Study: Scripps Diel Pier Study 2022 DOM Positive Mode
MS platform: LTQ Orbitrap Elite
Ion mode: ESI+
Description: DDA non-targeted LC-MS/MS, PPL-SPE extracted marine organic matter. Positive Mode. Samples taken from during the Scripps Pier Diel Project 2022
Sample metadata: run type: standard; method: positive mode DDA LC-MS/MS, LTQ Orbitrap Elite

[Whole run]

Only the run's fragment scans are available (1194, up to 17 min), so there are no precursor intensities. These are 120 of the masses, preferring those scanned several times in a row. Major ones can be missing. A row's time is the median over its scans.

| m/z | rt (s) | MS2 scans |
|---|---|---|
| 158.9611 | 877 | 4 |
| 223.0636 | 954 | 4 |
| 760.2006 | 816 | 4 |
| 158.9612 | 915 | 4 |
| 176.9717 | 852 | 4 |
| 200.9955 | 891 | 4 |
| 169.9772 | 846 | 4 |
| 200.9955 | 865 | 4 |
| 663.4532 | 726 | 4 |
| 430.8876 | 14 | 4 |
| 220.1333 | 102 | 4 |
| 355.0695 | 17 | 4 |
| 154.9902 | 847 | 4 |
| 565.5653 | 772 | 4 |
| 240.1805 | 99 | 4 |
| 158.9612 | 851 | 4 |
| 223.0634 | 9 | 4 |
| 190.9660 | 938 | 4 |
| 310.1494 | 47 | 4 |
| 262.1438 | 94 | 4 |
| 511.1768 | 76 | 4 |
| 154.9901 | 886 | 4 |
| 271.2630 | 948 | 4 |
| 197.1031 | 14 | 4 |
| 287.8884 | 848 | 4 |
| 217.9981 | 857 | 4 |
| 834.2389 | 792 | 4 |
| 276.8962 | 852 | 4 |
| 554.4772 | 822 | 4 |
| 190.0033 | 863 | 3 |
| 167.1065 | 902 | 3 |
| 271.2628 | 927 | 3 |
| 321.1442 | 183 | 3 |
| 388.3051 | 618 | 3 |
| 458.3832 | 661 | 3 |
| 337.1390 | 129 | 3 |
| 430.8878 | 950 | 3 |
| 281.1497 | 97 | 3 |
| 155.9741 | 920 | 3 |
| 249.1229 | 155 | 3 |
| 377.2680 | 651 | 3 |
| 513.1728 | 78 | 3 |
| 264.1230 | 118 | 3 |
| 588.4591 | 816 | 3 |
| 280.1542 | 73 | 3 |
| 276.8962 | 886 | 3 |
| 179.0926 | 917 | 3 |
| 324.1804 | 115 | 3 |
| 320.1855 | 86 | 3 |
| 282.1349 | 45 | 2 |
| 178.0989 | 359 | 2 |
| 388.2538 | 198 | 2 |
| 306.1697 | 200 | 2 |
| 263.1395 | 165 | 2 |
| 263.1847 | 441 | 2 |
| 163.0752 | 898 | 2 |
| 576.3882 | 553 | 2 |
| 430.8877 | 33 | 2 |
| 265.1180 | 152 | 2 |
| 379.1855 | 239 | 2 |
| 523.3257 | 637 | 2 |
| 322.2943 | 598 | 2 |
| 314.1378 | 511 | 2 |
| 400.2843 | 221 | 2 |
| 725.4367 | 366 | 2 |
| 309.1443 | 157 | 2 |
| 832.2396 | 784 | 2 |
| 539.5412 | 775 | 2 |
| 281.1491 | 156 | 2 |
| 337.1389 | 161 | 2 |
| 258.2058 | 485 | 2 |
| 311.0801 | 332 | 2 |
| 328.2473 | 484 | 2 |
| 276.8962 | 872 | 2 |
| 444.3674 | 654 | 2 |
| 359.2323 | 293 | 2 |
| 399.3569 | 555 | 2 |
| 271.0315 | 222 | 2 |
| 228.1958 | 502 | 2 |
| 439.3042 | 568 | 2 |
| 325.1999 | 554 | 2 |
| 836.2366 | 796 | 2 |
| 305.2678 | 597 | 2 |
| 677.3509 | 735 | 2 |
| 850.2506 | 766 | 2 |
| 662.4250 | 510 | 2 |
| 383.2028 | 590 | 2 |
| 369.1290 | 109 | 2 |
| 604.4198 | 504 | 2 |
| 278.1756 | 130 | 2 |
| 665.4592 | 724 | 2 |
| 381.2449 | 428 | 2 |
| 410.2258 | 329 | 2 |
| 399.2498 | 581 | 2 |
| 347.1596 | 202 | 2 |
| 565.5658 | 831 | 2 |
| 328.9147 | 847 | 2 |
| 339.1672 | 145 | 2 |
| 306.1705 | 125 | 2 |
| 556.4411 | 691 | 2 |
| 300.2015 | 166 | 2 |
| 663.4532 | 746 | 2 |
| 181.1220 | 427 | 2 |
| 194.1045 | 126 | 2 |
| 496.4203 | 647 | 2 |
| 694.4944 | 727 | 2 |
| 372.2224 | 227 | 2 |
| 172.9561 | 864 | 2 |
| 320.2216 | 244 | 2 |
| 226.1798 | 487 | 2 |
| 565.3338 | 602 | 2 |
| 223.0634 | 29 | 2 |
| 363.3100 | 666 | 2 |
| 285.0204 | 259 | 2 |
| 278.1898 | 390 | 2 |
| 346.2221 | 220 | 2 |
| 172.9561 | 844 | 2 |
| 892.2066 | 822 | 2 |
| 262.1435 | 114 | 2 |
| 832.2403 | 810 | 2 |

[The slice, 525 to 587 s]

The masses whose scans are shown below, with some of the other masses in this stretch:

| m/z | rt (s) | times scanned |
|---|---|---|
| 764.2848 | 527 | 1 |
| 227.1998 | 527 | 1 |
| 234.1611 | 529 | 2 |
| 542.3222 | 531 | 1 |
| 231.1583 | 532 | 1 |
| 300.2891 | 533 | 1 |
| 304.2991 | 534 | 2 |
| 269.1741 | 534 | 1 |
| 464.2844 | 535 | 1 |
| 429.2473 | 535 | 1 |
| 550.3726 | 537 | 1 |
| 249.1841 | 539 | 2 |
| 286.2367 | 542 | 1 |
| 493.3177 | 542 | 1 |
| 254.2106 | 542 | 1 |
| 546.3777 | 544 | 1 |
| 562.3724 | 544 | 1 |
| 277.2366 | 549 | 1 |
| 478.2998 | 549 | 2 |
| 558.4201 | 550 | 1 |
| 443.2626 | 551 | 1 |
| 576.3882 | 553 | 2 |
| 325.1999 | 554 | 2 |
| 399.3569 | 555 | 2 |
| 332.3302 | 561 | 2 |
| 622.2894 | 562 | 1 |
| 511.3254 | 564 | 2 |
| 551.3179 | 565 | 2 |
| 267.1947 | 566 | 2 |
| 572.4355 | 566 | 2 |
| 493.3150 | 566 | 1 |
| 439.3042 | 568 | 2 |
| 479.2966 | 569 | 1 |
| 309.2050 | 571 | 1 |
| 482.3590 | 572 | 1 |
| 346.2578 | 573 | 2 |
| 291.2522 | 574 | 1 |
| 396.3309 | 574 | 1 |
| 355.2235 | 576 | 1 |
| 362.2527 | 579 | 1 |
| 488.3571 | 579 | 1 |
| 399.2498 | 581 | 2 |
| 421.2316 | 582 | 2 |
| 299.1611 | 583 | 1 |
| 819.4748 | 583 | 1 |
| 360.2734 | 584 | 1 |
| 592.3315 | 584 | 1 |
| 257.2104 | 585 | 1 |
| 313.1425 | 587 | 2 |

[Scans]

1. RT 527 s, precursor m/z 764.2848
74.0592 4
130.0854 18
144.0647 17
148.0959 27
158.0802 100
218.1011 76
Fragments with one fitting formula: 158.0802 C7H12NO3+, 148.0959 C6H14NO3+, 144.0647 C6H10NO3+, 130.0854 C6H12NO2+. No formula scored well. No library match.

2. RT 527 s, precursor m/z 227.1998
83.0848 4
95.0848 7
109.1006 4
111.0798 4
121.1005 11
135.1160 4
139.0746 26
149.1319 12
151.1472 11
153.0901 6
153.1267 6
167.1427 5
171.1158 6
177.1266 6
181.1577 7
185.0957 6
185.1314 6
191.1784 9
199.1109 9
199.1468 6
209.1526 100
C14H27O2+; most likely C14H26O2 as [M+H]+. No structure assigned.

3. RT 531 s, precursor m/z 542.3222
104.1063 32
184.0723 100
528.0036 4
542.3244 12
[M+H]+ of LPC 20:5, C28H48NO7P (rule-based lipid annotation).
Peak assignments: 104.1063 C5H14NO+; 184.0723 C5H15NO4P+; 542.3244 precursor

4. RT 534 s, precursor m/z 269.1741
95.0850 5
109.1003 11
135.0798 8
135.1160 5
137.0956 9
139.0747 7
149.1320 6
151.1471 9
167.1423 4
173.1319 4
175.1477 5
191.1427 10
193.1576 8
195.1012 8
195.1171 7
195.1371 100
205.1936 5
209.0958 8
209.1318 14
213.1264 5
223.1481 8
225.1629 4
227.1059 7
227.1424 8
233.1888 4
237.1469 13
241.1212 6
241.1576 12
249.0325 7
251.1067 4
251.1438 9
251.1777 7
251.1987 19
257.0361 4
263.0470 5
C15H25O4+; most likely C15H24O4 as [M+H]+. No structure assigned. Estimated probability 0.79.
Peak assignments: 95.0850 C7H11+; 109.1003 C8H13+; 135.0798 C9H11O+; 135.1160 C10H15+; 137.0956 C9H13O+; 139.0747 C8H11O2+; 149.1320 C11H17+; 151.1471 C11H19+; 167.1423 C11H19O+; 173.1319 C13H17+; 175.1477 C13H19+; 191.1427 C13H19O+; 193.1576 C13H21O+; 195.1012 C11H15O3+; 195.1371 C12H19O2+; 237.1469 C14H21O3+

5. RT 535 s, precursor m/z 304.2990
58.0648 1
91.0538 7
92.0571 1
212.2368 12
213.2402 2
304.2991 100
[M]+ of C21H38N: Benzododecinium, CCCCCCCCCCCC[N+](C)(C)Cc1ccccc1, or an isomer much like it. Estimated probability 0.97. Class: Benzene and substituted derivatives.
Peak assignments: 58.0648 C3H8N+; 91.0538 C7H7+; 212.2368 C14H30N+; 304.2991 precursor

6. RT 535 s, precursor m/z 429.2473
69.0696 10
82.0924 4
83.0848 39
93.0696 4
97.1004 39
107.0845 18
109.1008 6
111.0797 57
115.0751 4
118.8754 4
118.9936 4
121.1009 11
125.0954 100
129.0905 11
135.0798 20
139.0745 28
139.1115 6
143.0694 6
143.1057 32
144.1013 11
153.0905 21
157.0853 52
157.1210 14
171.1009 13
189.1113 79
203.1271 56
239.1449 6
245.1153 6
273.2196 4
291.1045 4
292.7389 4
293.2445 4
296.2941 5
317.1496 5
C22H37O8+; most likely C22H36O8 as [M+H]+. No structure assigned. Estimated probability 0.81.
Peak assignments: 69.0696 C5H9+; 83.0848 C6H11+; 93.0696 C7H9+; 97.1004 C7H13+; 107.0845 C8H11+; 109.1008 C8H13+; 111.0797 C7H11O+; 115.0751 C6H11O2+; 121.1009 C9H13+; 125.0954 C8H13O+; 129.0905 C7H13O2+; 135.0798 C9H11O+; 139.0745 C8H11O2+; 139.1115 C9H15O+; 143.0694 C7H11O3+; 143.1057 C8H15O2+; 153.0905 C9H13O2+; 157.0853 C8H13O3+; 157.1210 C9H17O2+; 171.1009 C9H15O3+; 189.1113 C9H17O4+; 203.1271 C10H19O4+; 273.2196 C19H29O+

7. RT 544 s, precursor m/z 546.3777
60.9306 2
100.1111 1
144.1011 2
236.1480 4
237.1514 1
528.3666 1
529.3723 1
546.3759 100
Fragments are those of a lyso-DGTS or lyso-DGTA betaine lipid. Mass fits LDGTS 22:6, C32H51NO6, as [M+H]+.
Peak assignments: 100.1111 C6H14N+; 144.1011 C7H14NO2+; 236.1480 C10H22NO5+; 528.3666 C32H50NO5+; 529.3723 C32H51NO5+•; 546.3759 precursor

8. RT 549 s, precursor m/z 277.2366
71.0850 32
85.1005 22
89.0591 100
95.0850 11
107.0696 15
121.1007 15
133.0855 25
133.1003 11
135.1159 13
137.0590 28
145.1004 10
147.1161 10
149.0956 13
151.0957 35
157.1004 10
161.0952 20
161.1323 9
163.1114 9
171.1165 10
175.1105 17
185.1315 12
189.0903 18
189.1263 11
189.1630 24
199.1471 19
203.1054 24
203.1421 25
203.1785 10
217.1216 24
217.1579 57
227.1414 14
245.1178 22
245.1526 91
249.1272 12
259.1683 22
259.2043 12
[M+H]+ of C15H32O4; a weak lead is 2-[2-(2-nonoxyethoxy)ethoxy]ethanol, CCCCCCCCCOCCOCCOCCO or something close to it.

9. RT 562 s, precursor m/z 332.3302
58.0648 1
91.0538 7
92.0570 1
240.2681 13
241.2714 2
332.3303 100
[M]+ of C23H42N: Benzyl-dimethyl-tetradecylammonium, CCCCCCCCCCCCCC[N+](C)(C)Cc1ccccc1, or an isomer much like it. Estimated probability 0.96. Class: Benzene and substituted derivatives.
Peak assignments: 58.0648 C3H8N+; 91.0538 C7H7+; 240.2681 C16H34N+; 332.3303 precursor

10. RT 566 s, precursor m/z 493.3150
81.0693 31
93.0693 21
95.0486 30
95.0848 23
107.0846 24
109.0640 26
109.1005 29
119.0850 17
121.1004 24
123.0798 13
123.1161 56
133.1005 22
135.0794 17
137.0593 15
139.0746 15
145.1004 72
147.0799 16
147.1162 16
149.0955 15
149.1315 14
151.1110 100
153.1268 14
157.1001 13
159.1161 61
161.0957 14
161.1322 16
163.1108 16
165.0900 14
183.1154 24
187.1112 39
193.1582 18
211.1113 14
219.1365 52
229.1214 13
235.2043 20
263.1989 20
Candidate ion formulas, none certain: C28H45O7+, score 0.88. Under C28H45O7+: fragment formulas: 263.1989 C17H27O2+, 235.2043 C16H27O+, 229.1214 C15H17O2+, 219.1365 C14H19O2+, 211.1113 C15H15O+, 193.1582 C13H21O+, 187.1112 C13H15O+, 183.1154 C14H15+, 165.0900 C10H13O2+, 163.1108 C11H15O+, 161.1322 C12H17+, 161.0957 C11H13O+, 159.1161 C12H15+, 157.1001 C12H13+, 153.1268 C10H17O+, 151.1110 C10H15O+, 149.1315 C11H17+, 149.0955 C10H13O+, 147.1162 C11H15+, 147.0799 C10H11O+, 145.1004 C11H13+, 139.0746 C8H11O2+, 137.0593 C8H9O2+, 135.0794 C9H11O+, 133.1005 C10H13+, 123.1161 C9H15+, 123.0798 C8H11O+, 121.1004 C9H13+, 119.0850 C9H11+, 109.1005 C8H13+, 109.0640 C7H9O+, 107.0846 C8H11+, 95.0848 C7H11+, 95.0486 C6H7O+, 93.0693 C7H9+, 81.0693 C6H9+. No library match.

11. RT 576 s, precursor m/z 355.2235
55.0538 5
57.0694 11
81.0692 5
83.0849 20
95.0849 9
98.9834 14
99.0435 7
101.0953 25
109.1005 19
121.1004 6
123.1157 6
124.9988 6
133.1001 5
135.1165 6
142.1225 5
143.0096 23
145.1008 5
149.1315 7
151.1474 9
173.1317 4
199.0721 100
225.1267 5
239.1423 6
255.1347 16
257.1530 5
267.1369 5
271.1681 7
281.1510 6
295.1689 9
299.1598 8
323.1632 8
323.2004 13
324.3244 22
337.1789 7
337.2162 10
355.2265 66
Tentative composition C23H31O3+.

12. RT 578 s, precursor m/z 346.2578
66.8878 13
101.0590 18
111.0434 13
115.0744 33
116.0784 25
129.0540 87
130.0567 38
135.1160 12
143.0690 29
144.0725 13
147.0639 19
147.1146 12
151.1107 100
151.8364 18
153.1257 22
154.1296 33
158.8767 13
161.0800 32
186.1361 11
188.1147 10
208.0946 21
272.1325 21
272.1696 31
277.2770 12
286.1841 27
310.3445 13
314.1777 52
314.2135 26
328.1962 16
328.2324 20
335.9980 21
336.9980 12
Tentative composition C18H36NO5+.

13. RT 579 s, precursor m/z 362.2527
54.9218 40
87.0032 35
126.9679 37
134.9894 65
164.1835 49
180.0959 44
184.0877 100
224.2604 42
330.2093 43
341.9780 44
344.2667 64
Tentative composition C18H36NO6+. This ion alone may not settle the call.

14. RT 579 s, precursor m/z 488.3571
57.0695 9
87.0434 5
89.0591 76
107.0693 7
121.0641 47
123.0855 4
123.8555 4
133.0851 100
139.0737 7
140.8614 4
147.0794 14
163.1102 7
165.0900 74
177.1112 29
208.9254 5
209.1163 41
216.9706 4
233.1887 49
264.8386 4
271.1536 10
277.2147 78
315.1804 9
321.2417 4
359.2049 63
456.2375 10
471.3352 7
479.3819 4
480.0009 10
Likely CC(C)(C)CC(C)(C)c1ccc(OCCOCCOCCOCCOCCOCCO)cc1 (C26H46O7, [M+NH4]+). Estimated probability 0.71. Class: Benzene and substituted derivatives.
Peak assignments: 57.0695 C4H9+ from *C(C)(C)C; 87.0434 C4H7O2+; 107.0693 C4H11O3+ from *OCCOCCO; 121.0641 C8H9O+; 147.0794 C10H11O+; 163.1102 C11H15O+; 165.0900 C10H13O2+; 209.1163 C12H17O3+; 233.1887 C16H25O+ from *CCOc1ccc(C(C)(C)CC(C)(C)C)cc1; 271.1536 C14H23O5+; 359.2049 C18H31O7+ from *c1ccc(OCCOCCOCCOCCOCCOCCO)cc1
Candidates for C26H46O7 [M+NH4]+, with the chance of each: CC(C)(C)CC(C)(C)c1ccc(OCCOCCOCCOCCOCCOCCO)cc1 (71%); other (29%)

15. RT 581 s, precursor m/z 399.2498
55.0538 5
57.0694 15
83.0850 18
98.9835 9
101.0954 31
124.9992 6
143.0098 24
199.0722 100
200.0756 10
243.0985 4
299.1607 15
C18H39O7P, seen as [M+H]+. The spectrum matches Tri(butoxyethyl)phosphate, CCCCOCCOP(=O)(OCCOCCCC)OCCOCCCC (MSI level 2). Belongs to Organic phosphoric acids and derivatives.
Peak assignments: 57.0694 C4H9+; 83.0850 C6H11+; 98.9835 H4O4P+; 101.0954 C6H13O+; 124.9992 C2H6O4P+; 143.0098 C2H8O5P+; 199.0722 C6H16O5P+; 243.0985 C8H20O6P+; 299.1607 C12H28O6P+

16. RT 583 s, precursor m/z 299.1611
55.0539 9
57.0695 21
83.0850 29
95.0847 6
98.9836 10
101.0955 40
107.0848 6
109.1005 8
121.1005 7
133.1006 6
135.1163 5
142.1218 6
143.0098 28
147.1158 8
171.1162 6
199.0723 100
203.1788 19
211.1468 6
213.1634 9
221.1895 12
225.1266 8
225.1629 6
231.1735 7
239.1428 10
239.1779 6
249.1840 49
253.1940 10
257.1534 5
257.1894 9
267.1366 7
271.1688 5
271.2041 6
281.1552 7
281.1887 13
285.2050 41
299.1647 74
[M+H]+ of C12H27O6P; probably Bis(2-butoxyethyl) hydrogen phosphate, CCCCOCCOP(=O)(O)OCCOCCCC or a near isomer. Estimated probability 0.75. Class: Organic phosphoric acids and derivatives.
Peak assignments: 55.0539 C4H7+; 57.0695 C4H9+; 83.0850 C6H11+; 95.0847 C7H11+; 98.9836 H4O4P+; 101.0955 C6H13O+; 107.0848 C8H11+; 109.1005 C8H13+; 121.1005 C9H13+; 133.1006 C10H13+; 135.1163 C10H15+; 143.0098 C2H8O5P+; 147.1158 C11H15+; 199.0723 C6H16O5P+
Candidates for C12H27O6P [M+H]+, with the chance of each: Bis(2-butoxyethyl) hydrogen phosphate, CCCCOCCOP(=O)(O)OCCOCCCC (43%); bis(3-propoxypropyl) hydrogen phosphate, CCCOCCCOP(=O)(O)OCCCOCCC (5%); bis[2-(2-methylpropoxy)ethyl] hydrogen phosphate, CC(C)COCCOP(=O)(O)OCCOCC(C)C (4%); other (48%)

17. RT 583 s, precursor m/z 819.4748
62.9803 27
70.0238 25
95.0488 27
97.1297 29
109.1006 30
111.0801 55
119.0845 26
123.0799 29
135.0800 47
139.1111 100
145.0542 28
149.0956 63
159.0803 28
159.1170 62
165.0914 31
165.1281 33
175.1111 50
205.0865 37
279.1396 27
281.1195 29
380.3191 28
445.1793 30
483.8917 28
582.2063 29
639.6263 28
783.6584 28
[2M+Na]+ of C18H39O7P; best candidate, uncertain: Tri(butoxyethyl)phosphate, CCCCOCCOP(=O)(OCCOCCCC)OCCOCCCC. This ion alone may not settle the call. Estimated probability 0.64.
Peak assignments: 95.0488 C6H7O+; 109.1006 C8H13+; 111.0801 C7H11O+; 119.0845 C9H11+; 123.0799 C8H11O+; 135.0800 C9H11O+; 139.1111 C9H15O+; 149.0956 C10H13O+; 159.0803 C11H11O+; 159.1170 C12H15+; 175.1111 C12H15O+

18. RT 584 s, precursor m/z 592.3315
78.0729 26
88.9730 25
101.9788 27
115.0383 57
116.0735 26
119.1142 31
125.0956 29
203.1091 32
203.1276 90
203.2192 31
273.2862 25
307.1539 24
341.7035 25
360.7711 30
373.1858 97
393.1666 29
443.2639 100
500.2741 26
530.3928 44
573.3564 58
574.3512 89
Fragments with one fitting formula: 125.0956 C8H13O+, 115.0383 C5H7O3+. No formula scored well. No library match.

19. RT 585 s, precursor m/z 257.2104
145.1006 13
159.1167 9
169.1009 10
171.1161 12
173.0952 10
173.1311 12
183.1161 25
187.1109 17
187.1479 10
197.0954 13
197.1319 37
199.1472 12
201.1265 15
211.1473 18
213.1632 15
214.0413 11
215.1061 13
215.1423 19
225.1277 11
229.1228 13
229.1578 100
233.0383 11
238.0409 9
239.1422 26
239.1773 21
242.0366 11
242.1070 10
Tentative composition C15H29O3+. The call may need more than this one scan.

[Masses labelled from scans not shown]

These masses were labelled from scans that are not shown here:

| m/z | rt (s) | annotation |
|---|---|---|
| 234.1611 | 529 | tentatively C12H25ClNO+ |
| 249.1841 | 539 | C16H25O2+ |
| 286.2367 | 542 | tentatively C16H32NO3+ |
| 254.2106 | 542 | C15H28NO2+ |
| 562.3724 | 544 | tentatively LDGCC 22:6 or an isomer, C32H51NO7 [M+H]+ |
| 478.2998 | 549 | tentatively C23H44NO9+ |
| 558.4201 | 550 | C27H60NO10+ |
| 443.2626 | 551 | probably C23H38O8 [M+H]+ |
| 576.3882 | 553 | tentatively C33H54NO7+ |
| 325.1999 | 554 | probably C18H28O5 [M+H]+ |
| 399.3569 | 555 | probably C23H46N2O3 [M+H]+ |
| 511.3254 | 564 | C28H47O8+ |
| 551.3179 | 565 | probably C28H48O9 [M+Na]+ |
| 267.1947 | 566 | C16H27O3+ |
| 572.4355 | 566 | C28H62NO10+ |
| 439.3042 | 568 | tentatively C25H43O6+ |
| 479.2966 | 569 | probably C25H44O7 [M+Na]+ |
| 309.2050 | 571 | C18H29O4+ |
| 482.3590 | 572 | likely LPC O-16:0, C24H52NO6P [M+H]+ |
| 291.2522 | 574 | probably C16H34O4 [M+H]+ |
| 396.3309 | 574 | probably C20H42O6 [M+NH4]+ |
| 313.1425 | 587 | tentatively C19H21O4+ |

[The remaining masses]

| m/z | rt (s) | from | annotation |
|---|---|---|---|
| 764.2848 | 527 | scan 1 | no label |
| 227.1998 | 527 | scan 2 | probably C14H26O2 [M+H]+ |
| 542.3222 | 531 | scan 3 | LPC 20:5, C28H48NO7P [M+H]+ |
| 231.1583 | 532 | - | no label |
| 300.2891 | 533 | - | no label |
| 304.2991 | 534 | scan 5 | Benzododecinium or an isomer, C21H38N [M]+, usually a lab contaminant |
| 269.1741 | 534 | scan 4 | probably C15H24O4 [M+H]+ |
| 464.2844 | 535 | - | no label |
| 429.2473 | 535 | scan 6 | probably C22H36O8 [M+H]+ |
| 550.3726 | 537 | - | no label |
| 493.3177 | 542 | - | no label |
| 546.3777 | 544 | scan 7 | LDGTS 22:6, C32H51NO6 [M+H]+ |
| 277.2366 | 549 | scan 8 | tentatively 2-[2-(2-nonoxyethoxy)ethoxy]ethanol or an isomer, C15H32O4 [M+H]+, usually a lab contaminant |
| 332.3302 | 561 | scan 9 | Benzyl-dimethyl-tetradecylammonium or an isomer, C23H42N [M]+, usually a lab contaminant |
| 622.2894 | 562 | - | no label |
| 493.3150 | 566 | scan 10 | no label |
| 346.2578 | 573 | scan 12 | tentatively C18H36NO5+ |
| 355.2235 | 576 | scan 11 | tentatively C23H31O3+ |
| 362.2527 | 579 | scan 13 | tentatively C18H36NO6+ |
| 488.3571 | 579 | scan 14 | likely CC(C)(C)CC(C)(C)c1ccc(OCCOCCOCCOCCOCCOCCO)cc1, C26H46O7 [M+NH4]+, usually a lab contaminant |
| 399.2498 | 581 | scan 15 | putatively Tri(butoxyethyl)phosphate, C18H39O7P [M+H]+, usually a lab contaminant |
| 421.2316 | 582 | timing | probably [M+Na]+ of the molecule that gives 399.2498 (putatively Tri(butoxyethyl)phosphate), usually a lab contaminant |
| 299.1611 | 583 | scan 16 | likely Bis(2-butoxyethyl) hydrogen phosphate or an isomer, C12H27O6P [M+H]+, usually a lab contaminant |
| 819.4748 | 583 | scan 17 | tentatively Tri(butoxyethyl)phosphate, C18H39O7P [2M+Na]+, usually a lab contaminant |
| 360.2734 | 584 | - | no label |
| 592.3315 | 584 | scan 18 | no label |
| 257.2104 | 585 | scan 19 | tentatively C15H29O3+ |

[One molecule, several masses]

- At 581 s, 2 masses probably come from one molecule, putatively Tri(butoxyethyl)phosphate (C18H39O7P), usually a lab contaminant: 399.2498 [M+H]+ and 421.2316 [M+Na]+.